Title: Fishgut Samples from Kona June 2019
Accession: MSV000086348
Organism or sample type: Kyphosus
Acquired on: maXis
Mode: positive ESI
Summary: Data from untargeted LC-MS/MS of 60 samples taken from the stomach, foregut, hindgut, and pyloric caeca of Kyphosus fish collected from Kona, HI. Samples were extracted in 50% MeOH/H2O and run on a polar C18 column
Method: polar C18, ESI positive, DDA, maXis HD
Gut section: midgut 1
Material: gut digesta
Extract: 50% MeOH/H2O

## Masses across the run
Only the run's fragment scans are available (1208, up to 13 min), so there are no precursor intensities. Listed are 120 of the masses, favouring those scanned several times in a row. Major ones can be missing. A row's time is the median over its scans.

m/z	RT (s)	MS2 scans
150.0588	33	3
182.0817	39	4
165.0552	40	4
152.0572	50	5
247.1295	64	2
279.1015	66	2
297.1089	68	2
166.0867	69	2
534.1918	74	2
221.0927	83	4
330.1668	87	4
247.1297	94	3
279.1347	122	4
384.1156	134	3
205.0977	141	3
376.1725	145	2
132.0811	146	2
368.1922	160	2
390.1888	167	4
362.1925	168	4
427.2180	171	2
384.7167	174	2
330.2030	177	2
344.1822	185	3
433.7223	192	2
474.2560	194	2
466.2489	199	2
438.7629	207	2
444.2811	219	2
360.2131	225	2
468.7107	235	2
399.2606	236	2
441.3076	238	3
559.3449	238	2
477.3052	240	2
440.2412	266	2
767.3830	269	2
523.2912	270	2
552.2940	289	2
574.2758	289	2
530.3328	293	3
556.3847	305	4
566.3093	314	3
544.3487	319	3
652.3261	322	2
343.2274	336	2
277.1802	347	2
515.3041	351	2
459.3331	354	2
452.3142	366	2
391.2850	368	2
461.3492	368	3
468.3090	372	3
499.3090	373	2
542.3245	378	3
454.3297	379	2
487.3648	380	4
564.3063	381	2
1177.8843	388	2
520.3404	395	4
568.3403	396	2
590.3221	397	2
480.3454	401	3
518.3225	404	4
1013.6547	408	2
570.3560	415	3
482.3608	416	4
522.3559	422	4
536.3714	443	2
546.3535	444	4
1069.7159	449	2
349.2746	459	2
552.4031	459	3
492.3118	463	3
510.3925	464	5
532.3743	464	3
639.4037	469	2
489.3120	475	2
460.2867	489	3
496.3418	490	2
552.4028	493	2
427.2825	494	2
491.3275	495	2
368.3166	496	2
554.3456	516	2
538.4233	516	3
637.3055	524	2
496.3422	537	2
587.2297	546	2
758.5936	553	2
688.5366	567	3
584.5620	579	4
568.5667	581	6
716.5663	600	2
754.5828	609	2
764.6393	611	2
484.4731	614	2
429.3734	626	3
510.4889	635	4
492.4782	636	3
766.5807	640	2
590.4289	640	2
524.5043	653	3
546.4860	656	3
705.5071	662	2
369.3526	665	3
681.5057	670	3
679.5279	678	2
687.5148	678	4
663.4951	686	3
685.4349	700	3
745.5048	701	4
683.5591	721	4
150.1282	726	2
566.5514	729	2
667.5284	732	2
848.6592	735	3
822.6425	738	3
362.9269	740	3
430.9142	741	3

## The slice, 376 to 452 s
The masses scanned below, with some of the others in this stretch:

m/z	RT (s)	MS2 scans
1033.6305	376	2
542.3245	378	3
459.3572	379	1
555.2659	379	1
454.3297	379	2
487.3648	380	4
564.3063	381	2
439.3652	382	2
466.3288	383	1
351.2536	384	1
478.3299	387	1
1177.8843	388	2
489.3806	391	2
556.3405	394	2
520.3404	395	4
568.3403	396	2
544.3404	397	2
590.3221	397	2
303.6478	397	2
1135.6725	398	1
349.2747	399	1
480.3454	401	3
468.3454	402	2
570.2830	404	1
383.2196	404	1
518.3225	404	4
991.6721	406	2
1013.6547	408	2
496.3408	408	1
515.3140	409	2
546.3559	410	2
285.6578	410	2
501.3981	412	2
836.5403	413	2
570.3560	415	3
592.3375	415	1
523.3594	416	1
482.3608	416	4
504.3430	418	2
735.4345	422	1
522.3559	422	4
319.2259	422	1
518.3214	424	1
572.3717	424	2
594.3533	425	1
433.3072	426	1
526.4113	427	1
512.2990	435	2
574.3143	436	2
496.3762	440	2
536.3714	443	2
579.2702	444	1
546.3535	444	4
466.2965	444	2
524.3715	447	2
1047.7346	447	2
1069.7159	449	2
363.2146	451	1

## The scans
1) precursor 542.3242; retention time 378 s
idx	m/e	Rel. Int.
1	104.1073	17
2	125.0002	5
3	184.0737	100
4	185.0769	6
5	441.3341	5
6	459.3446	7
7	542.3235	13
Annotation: [M+H]+ of LPC 20:5, C28H48NO7P (rule-based lipid annotation).
Assigned peaks:
  542.3235 C28H49NO7P+ precursor
  184.0737 C5H15NO4P+
  125.0002 C2H6O4P+
  104.1073 C5H14NO+

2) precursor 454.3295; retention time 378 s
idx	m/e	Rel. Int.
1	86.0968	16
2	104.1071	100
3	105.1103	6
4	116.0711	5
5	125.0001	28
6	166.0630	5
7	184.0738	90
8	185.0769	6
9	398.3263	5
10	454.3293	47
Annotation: Probably LPC O-14:0, C22H48NO6P, as [M+H]+. (p = 0.80).
Assigned peaks:
  454.3293 C22H49NO6P+ precursor
  184.0738 C5H15NO4P+
  166.0630 C5H13NO3P+
  125.0001 C2H6O4P+
  116.0711 C5H10NO2+
  104.1071 C5H14NO+
  86.0968 C5H12N+

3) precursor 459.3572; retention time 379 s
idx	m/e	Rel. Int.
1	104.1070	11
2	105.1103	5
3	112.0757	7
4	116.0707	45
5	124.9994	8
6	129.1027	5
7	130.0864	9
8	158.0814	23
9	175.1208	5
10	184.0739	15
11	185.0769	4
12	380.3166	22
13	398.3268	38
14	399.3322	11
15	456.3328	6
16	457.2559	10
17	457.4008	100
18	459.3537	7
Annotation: By mass alone: 158.0814 C7H12NO3+, 130.0864 C6H12NO2+, 129.1027 C6H13N2O+, 116.0707 C5H10NO2+, 112.0757 C6H10NO+, 104.1070 C5H14NO+.

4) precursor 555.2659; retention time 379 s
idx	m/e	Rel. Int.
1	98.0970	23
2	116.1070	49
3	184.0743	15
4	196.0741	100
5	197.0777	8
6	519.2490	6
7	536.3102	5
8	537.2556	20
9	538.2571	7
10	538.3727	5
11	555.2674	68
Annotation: Losses from the precursor: H2O to 537.2556. By mass alone: 116.1070 C6H14NO+, 98.0970 C6H12N+. Candidate ion formulas, none certain: C25H39N4O10+, score 0.11.

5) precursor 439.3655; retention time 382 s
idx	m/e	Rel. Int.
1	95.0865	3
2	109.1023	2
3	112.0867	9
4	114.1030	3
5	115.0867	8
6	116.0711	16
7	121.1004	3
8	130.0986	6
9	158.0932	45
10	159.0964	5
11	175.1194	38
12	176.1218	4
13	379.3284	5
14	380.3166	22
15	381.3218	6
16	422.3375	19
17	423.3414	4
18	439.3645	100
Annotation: Tentatively the lipid FA 18:1 amide of arginine (C24H46N4O3, [M+H]+). (p = 0.51).
Assigned peaks:
  439.3645 C24H47N4O3+ precursor
  422.3375 C24H44N3O3+ (NH3 lost)
  380.3166 C23H42NO3+ (CH5N3 lost)
  175.1194 C6H15N4O2+
  158.0932 C6H12N3O2+
  130.0986 C5H12N3O+
  116.0711 C5H10NO2+
  115.0867 C5H11N2O+
  114.1030 C5H12N3+
  112.0867 C5H10N3+
  109.1023 C8H13+
  95.0865 C7H11+

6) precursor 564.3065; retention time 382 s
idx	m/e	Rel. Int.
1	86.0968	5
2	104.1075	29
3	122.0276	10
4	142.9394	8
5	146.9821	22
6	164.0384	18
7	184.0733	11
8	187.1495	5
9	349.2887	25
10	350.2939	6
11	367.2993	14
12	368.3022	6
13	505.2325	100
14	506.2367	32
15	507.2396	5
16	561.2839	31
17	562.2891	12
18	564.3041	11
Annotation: Comes out with scan 1, and the two masses fit one molecule, C28H48NO7P, as [M+H]+ there and [M+Na]+ here. Probably LPC 20:5, C28H48NO7P, as [M+Na]+. (p = 0.82).
Assigned peaks:
  564.3041 C28H48NNaO7P+ precursor
  505.2325 C25H39NaO7P+ (C3H9N lost)
  187.1495 C14H19+
  146.9821 C2H5NaO4P+
  104.1075 C5H14NO+
  86.0968 C5H12N+

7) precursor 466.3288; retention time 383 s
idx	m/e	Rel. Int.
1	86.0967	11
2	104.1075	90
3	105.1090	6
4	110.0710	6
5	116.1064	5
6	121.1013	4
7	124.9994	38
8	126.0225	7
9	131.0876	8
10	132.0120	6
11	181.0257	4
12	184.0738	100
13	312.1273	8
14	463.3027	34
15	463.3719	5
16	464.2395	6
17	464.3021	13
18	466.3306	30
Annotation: Tentatively the lipid LPC O-15:1 (C23H48NO6P, [M+H]+). (p = 0.79).
Assigned peaks:
  466.3306 C23H49NO6P+ precursor
  184.0738 C5H15NO4P+
  181.0257 C5H10O5P+
  124.9994 C2H6O4P+
  121.1013 C9H13+
  116.1064 C6H14NO+
  104.1075 C5H14NO+
  86.0967 C5H12N+

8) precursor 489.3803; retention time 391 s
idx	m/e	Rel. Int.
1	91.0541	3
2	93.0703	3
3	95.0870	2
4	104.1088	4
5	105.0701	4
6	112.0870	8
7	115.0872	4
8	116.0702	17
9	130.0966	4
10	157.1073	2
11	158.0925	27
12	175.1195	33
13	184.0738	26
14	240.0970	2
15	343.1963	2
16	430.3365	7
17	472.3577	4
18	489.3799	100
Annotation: By mass alone: 158.0925 C6H12N3O2+, 116.0702 C5H10NO2+, 115.0872 C5H11N2O+, 112.0870 C5H10N3+, 105.0701 C8H9+, 93.0703 C7H9+, 91.0541 C7H7+.

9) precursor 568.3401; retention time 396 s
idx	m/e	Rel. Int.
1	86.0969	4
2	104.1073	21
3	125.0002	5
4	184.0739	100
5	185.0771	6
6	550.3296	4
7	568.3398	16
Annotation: Level 3: LPC 22:6 | C30H50NO7P | [M+H]+. The chain is known only by its carbons and double bonds.
Assigned peaks:
  568.3398 C30H51NO7P+ precursor
  550.3296 C30H49NO6P+ (H2O lost)
  184.0739 C5H15NO4P+
  125.0002 C2H6O4P+
  104.1073 C5H14NO+
  86.0969 C5H12N+

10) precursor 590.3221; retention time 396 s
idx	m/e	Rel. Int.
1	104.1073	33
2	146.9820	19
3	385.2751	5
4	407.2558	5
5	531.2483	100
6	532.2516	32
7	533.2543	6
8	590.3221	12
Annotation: Elutes with scan 9, and the two masses fit one molecule, C30H50NO7P, as [M+H]+ there and [M+Na]+ here. Tentatively the lipid LPC 22:6 (C30H50NO7P, [M+Na]+). (p = 0.63).
Assigned peaks:
  590.3221 C30H50NNaO7P+ precursor
  531.2483 C27H41NaO7P+ (C3H9N lost)
  385.2751 C25H37O3+
  146.9820 C2H5NaO4P+
  104.1073 C5H14NO+

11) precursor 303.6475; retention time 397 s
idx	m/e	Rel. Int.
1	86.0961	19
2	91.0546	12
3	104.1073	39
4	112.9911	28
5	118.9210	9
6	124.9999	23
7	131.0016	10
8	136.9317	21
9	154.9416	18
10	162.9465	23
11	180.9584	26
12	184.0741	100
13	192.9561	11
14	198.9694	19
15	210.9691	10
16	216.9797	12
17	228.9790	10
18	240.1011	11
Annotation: By mass alone: 91.0546 C7H7+, 86.0961 C5H12N+.

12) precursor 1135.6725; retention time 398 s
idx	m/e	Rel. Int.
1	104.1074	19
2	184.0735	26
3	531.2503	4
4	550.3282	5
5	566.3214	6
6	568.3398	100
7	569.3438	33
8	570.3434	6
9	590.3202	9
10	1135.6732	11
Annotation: Elutes with scan 9, and together they fit one molecule, C30H50NO7P, as [M+H]+ there and [2M+H]+ here. The ion is then C60H101N2O14P2+.

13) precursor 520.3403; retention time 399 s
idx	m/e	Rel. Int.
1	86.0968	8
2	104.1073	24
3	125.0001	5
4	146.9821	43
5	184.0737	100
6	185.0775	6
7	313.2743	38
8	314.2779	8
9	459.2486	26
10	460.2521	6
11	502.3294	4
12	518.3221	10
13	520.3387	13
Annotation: Tentatively the lipid LPC 18:2 (C26H50NO7P, [M+H]+). (p = 0.54).
Assigned peaks:
  520.3387 C26H51NO7P+ precursor
  502.3294 C26H49NO6P+ (H2O lost)
  313.2743 C19H37O3+
  184.0737 C5H15NO4P+
  125.0001 C2H6O4P+
  104.1073 C5H14NO+
  86.0968 C5H12N+

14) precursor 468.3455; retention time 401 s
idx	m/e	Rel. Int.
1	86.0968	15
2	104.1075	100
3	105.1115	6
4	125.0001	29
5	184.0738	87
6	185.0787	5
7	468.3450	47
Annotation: Tentatively the lipid LPC O-15:0 (C23H50NO6P, [M+H]+). (p = 0.61).
Assigned peaks:
  468.3450 C23H51NO6P+ precursor
  184.0738 C5H15NO4P+
  125.0001 C2H6O4P+
  104.1075 C5H14NO+
  86.0968 C5H12N+

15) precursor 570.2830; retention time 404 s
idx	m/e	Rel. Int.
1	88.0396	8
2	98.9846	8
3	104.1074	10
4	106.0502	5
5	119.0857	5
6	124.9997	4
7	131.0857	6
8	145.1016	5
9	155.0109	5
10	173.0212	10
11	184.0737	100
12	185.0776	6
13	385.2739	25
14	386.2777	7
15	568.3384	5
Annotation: Probably LPS 22:6, C28H44NO9P, as [M+H]+. (p = 0.81).
Assigned peaks:
  385.2739 C25H37O3+
  184.0737 C5H15NO4P+
  173.0212 C3H10O6P+
  155.0109 C3H8O5P+
  145.1016 C11H13+
  131.0857 C10H11+
  124.9997 C2H6O4P+
  119.0857 C9H11+
  106.0502 C3H8NO3+
  104.1074 C5H14NO+
  98.9846 H4O4P+
  88.0396 C3H6NO2+

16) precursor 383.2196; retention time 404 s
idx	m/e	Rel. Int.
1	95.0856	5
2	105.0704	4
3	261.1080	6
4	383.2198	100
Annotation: Ion formula C22H32NaO4+; adduct and structure open. (p = 0.92).
Structure candidates for C22H32O4 [M+Na]+, most likely first:
  bis(7,7-dimethyl-6-bicyclo[3.2.0]heptanyl) but-2-enedioate, CC1(C)C2CCCC2C1OC(=O)C=CC(=O)OC1C2CCCC2C1(C)C: 22%
  not listed: 78%
Assigned peaks:
  383.2198 C22H32NaO4+ precursor
  105.0704 C8H9+
  95.0856 C7H11+

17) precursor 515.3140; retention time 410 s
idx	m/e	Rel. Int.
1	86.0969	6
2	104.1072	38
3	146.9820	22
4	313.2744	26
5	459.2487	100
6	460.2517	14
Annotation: By mass alone: 104.1072 C5H14NO+, 86.0969 C5H12N+. Possible markers: 104.1072 (choline).

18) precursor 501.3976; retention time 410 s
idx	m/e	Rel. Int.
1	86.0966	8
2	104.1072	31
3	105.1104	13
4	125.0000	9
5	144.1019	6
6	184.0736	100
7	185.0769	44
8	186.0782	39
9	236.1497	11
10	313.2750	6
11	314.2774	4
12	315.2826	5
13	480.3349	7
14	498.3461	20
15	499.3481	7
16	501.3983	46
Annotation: By mass alone: 104.1072 C5H14NO+, 86.0966 C5H12N+. Possible markers: 104.1072 (choline).

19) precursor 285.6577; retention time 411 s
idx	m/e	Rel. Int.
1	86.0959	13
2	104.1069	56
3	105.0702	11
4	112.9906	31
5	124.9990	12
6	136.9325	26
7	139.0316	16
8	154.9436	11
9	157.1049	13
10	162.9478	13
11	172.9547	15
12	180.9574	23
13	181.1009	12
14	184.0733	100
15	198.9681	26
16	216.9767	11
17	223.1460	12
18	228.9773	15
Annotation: Not annotated.

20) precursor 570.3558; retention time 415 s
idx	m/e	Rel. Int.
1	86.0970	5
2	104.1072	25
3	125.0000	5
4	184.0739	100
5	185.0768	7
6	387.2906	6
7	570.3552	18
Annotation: [M+H]+ of LPC 22:5, C30H52NO7P (rule-based lipid annotation). The chain is known only by its carbons and double bonds.
Assigned peaks:
  570.3552 C30H53NO7P+ precursor
  387.2906 C25H39O3+
  184.0739 C5H15NO4P+
  125.0000 C2H6O4P+
  104.1072 C5H14NO+
  86.0970 C5H12N+

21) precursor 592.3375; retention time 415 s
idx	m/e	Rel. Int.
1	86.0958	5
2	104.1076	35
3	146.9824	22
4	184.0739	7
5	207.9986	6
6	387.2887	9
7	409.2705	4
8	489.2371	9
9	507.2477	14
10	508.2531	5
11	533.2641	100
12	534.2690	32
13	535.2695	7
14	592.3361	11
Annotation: Appears at about the same time as scan 20, and the two masses fit one molecule, C30H52NO7P, as [M+H]+ there and [M+Na]+ here. Tentatively the lipid LPC 22:5 (C30H52NO7P, [M+Na]+). (p = 0.54).
Assigned peaks:
  592.3361 C30H52NNaO7P+ precursor
  533.2641 C27H43NaO7P+ (C3H9N lost)
  507.2477 C25H41NaO7P+ (C5H11N lost)
  489.2371 C25H39NaO6P+
  207.9986 C3H8NNaO6P+
  146.9824 C2H5NaO4P+
  104.1076 C5H14NO+
  86.0958 C5H12N+

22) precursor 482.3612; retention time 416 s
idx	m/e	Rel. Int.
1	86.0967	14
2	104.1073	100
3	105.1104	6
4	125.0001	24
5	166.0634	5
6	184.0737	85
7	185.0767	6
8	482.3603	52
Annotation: Lipid LPC O-16:0 (C24H52NO6P, [M+H]+), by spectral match. Branching and the place of the chain on the backbone are not determined.
Assigned peaks:
  482.3603 C24H53NO6P+ precursor
  184.0737 C5H15NO4P+
  166.0634 C5H13NO3P+
  125.0001 C2H6O4P+
  104.1073 C5H14NO+
  86.0967 C5H12N+

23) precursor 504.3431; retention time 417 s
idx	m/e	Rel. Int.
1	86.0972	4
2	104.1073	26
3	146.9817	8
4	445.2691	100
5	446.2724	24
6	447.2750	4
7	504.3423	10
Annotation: Comes out with scan 22, and together they fit one molecule, C24H52NO6P, as [M+H]+ there and [M+Na]+ here. Tentatively the lipid LPC O-16:0 (C24H52NO6P, [M+Na]+). (p = 0.62).
Assigned peaks:
  504.3423 C24H52NNaO6P+ precursor
  445.2691 C21H43NaO6P+ (C3H9N lost)
  146.9817 C2H5NaO4P+
  104.1073 C5H14NO+
  86.0972 C5H12N+

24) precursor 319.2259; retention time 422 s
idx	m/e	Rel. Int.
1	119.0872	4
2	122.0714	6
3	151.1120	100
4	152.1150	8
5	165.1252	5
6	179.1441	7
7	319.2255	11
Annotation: Tentative composition C20H31O3+. This spectrum alone may not be enough to confirm it. (p = 0.62).
Assigned peaks:
  319.2255 C20H31O3+ precursor
  179.1441 C12H19O+
  151.1120 C10H15O+

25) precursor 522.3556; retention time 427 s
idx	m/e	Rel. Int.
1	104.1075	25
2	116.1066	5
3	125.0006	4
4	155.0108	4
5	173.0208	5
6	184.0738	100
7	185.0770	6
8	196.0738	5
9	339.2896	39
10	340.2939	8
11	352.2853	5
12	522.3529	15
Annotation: [M+H]+ of LPC 18:1, C26H52NO7P (rule-based lipid annotation). The chain is known only by its carbons and double bonds.
Assigned peaks:
  522.3529 C26H53NO7P+ precursor
  352.2853 C21H38NO3+
  339.2896 C21H39O3+
  196.0738 C6H15NO4P+
  184.0738 C5H15NO4P+
  173.0208 C3H10O6P+
  155.0108 C3H8O5P+
  125.0006 C2H6O4P+
  116.1066 C6H14NO+
  104.1075 C5H14NO+

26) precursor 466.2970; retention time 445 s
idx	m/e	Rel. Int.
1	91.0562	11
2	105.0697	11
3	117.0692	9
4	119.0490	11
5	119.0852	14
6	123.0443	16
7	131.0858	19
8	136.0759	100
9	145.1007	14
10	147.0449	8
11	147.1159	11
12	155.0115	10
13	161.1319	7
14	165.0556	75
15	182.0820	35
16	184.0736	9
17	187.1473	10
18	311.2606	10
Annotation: [M+H]+ of FA 20:5 amide of tyrosine, C29H39NO4; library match, given at the level the spectrum supports.
Assigned peaks:
  182.0820 C9H12NO3+
  165.0556 C9H9O3+
  161.1319 C12H17+
  147.0449 C9H7O2+
  145.1007 C11H13+
  136.0759 C8H10NO+
  131.0858 C10H11+
  123.0443 C7H7O2+
  119.0852 C9H11+
  119.0490 C8H7O+
  117.0692 C9H9+
  105.0697 C8H9+

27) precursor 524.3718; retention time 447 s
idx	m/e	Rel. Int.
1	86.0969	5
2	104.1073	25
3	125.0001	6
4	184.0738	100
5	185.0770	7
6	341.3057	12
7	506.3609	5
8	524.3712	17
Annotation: Lipid: LPC 18:0 (C26H54NO7P, [M+H]+).
Assigned peaks:
  524.3712 C26H55NO7P+ precursor
  506.3609 C26H53NO6P+ (H2O lost)
  341.3057 C21H41O3+
  184.0738 C5H15NO4P+
  125.0001 C2H6O4P+
  104.1073 C5H14NO+
  86.0969 C5H12N+

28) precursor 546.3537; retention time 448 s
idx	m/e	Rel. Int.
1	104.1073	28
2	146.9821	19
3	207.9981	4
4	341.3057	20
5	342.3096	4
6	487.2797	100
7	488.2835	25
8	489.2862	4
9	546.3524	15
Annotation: Comes out with scan 27, and together they fit one molecule, C26H54NO7P, as [M+H]+ there and [M+Na]+ here. Lipid LPC 18:0 (C26H54NO7P, [M+Na]+), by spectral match. The spectrum gives chain length, not branching or attachment site.
Assigned peaks:
  546.3524 C26H54NNaO7P+ precursor
  487.2797 C23H45NaO7P+ (C3H9N lost)
  341.3057 C21H41O3+
  146.9821 C2H5NaO4P+
  104.1073 C5H14NO+

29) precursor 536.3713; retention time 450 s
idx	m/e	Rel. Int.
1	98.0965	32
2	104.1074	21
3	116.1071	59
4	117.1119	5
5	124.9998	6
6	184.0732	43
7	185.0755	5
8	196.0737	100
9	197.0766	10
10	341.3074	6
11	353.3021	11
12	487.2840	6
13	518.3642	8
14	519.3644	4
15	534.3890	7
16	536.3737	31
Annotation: lysophosphatidylcholine; LPC 19:1; C27H54NO7P; [M+H]+.
Assigned peaks:
  536.3737 C27H55NO7P+ precursor
  196.0737 C6H15NO4P+
  184.0732 C5H15NO4P+
  124.9998 C2H6O4P+
  116.1071 C6H14NO+
  104.1074 C5H14NO+
  98.0965 C6H12N+

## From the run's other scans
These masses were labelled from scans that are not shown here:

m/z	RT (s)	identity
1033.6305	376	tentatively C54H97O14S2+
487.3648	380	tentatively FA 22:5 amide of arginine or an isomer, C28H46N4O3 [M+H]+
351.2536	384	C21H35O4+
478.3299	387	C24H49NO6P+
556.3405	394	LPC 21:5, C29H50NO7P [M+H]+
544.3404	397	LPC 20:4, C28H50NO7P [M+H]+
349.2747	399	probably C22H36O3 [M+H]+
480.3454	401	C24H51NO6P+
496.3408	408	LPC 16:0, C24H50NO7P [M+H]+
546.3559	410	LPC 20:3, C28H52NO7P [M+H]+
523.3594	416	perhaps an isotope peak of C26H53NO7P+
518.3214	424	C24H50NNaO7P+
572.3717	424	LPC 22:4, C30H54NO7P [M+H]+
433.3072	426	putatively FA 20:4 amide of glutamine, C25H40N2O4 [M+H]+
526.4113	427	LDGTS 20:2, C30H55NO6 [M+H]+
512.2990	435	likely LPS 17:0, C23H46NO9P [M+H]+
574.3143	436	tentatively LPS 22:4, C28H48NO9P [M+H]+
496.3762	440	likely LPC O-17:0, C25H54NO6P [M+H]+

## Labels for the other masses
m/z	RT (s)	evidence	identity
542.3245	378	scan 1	LPC 20:5, C28H48NO7P [M+H]+
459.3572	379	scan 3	unassigned
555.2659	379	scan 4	unassigned
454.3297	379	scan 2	likely LPC O-14:0, C22H48NO6P [M+H]+
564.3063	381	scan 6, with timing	probably [M+Na]+ of the molecule that gives 542.3245 (LPC 20:5)
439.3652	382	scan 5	tentatively FA 18:1 amide of arginine, C24H46N4O3 [M+H]+
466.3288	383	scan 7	tentatively LPC O-15:1, C23H48NO6P [M+H]+
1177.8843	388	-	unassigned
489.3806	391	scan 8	unassigned
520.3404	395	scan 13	tentatively LPC 18:2, C26H50NO7P [M+H]+
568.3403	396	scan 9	LPC 22:6, C30H50NO7P [M+H]+
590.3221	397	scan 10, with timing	probably [M+Na]+ of the molecule that gives 568.3403 (LPC 22:6)
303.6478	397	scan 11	unassigned
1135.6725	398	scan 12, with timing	probably [2M+H]+ of the molecule that gives 568.3403 (LPC 22:6)
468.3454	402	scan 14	tentatively LPC O-15:0, C23H50NO6P [M+H]+
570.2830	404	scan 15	likely LPS 22:6, C28H44NO9P [M+H]+
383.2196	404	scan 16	C22H32NaO4+
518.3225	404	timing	probably [M+Na]+ of the molecule that gives 496.3408 (LPC 16:0)
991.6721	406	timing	probably [2M+H]+ of the molecule that gives 496.3408 (LPC 16:0)
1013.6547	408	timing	probably [2M+Na]+ of the molecule that gives 496.3408 (LPC 16:0)
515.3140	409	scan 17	unassigned
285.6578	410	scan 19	unassigned
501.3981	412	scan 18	unassigned
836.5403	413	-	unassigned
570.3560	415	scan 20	LPC 22:5, C30H52NO7P [M+H]+
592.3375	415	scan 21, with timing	probably [M+Na]+ of the molecule that gives 570.3560 (LPC 22:5)
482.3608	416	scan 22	putatively LPC O-16:0, C24H52NO6P [M+H]+
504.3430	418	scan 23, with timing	probably [M+Na]+ of the molecule that gives 482.3608 (putatively LPC O-16:0)
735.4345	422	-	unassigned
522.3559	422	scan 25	LPC 18:1, C26H52NO7P [M+H]+
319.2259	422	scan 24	tentatively C20H31O3+
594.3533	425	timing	probably [M+Na]+ of the molecule that gives 572.3717 (LPC 22:4)
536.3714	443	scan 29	LPC 19:1, C27H54NO7P [M+H]+
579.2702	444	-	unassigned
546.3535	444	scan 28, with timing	probably [M+Na]+ of the molecule that gives 524.3715 (LPC 18:0)
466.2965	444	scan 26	putatively FA 20:5 amide of tyrosine, C29H39NO4 [M+H]+
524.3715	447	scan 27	LPC 18:0, C26H54NO7P [M+H]+
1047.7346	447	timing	probably [2M+H]+ of the molecule that gives 524.3715 (LPC 18:0)
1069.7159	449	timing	probably [2M+Na]+ of the molecule that gives 524.3715 (LPC 18:0)
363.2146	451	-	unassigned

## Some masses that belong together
- At 378 s, 2 masses probably come from one molecule, LPC 20:5 (C28H48NO7P): 542.3245 [M+H]+ and 564.3063 [M+Na]+.
- At 396 s, 3 masses probably come from one molecule, LPC 22:6 (C30H50NO7P): 568.3403 [M+H]+, 590.3221 [M+Na]+ and 1135.6725 [2M+H]+.
- At 408 s, 4 masses probably come from one molecule, LPC 16:0 (C24H50NO7P): 496.3408 [M+H]+, 518.3225 [M+Na]+, 991.6721 [2M+H]+ and 1013.6547 [2M+Na]+.
- At 415 s, 2 masses probably come from one molecule, LPC 22:5 (C30H52NO7P): 570.3560 [M+H]+ and 592.3375 [M+Na]+.
- At 416 s, 2 masses probably come from one molecule, putatively LPC O-16:0 (C24H52NO6P): 482.3608 [M+H]+ and 504.3430 [M+Na]+.
- At 424 s, 2 masses probably come from one molecule, LPC 22:4 (C30H54NO7P): 572.3717 [M+H]+ and 594.3533 [M+Na]+.
- At 447 s, 4 masses probably come from one molecule, LPC 18:0 (C26H54NO7P): 524.3715 [M+H]+, 546.3535 [M+Na]+, 1047.7346 [2M+H]+ and 1069.7159 [2M+Na]+.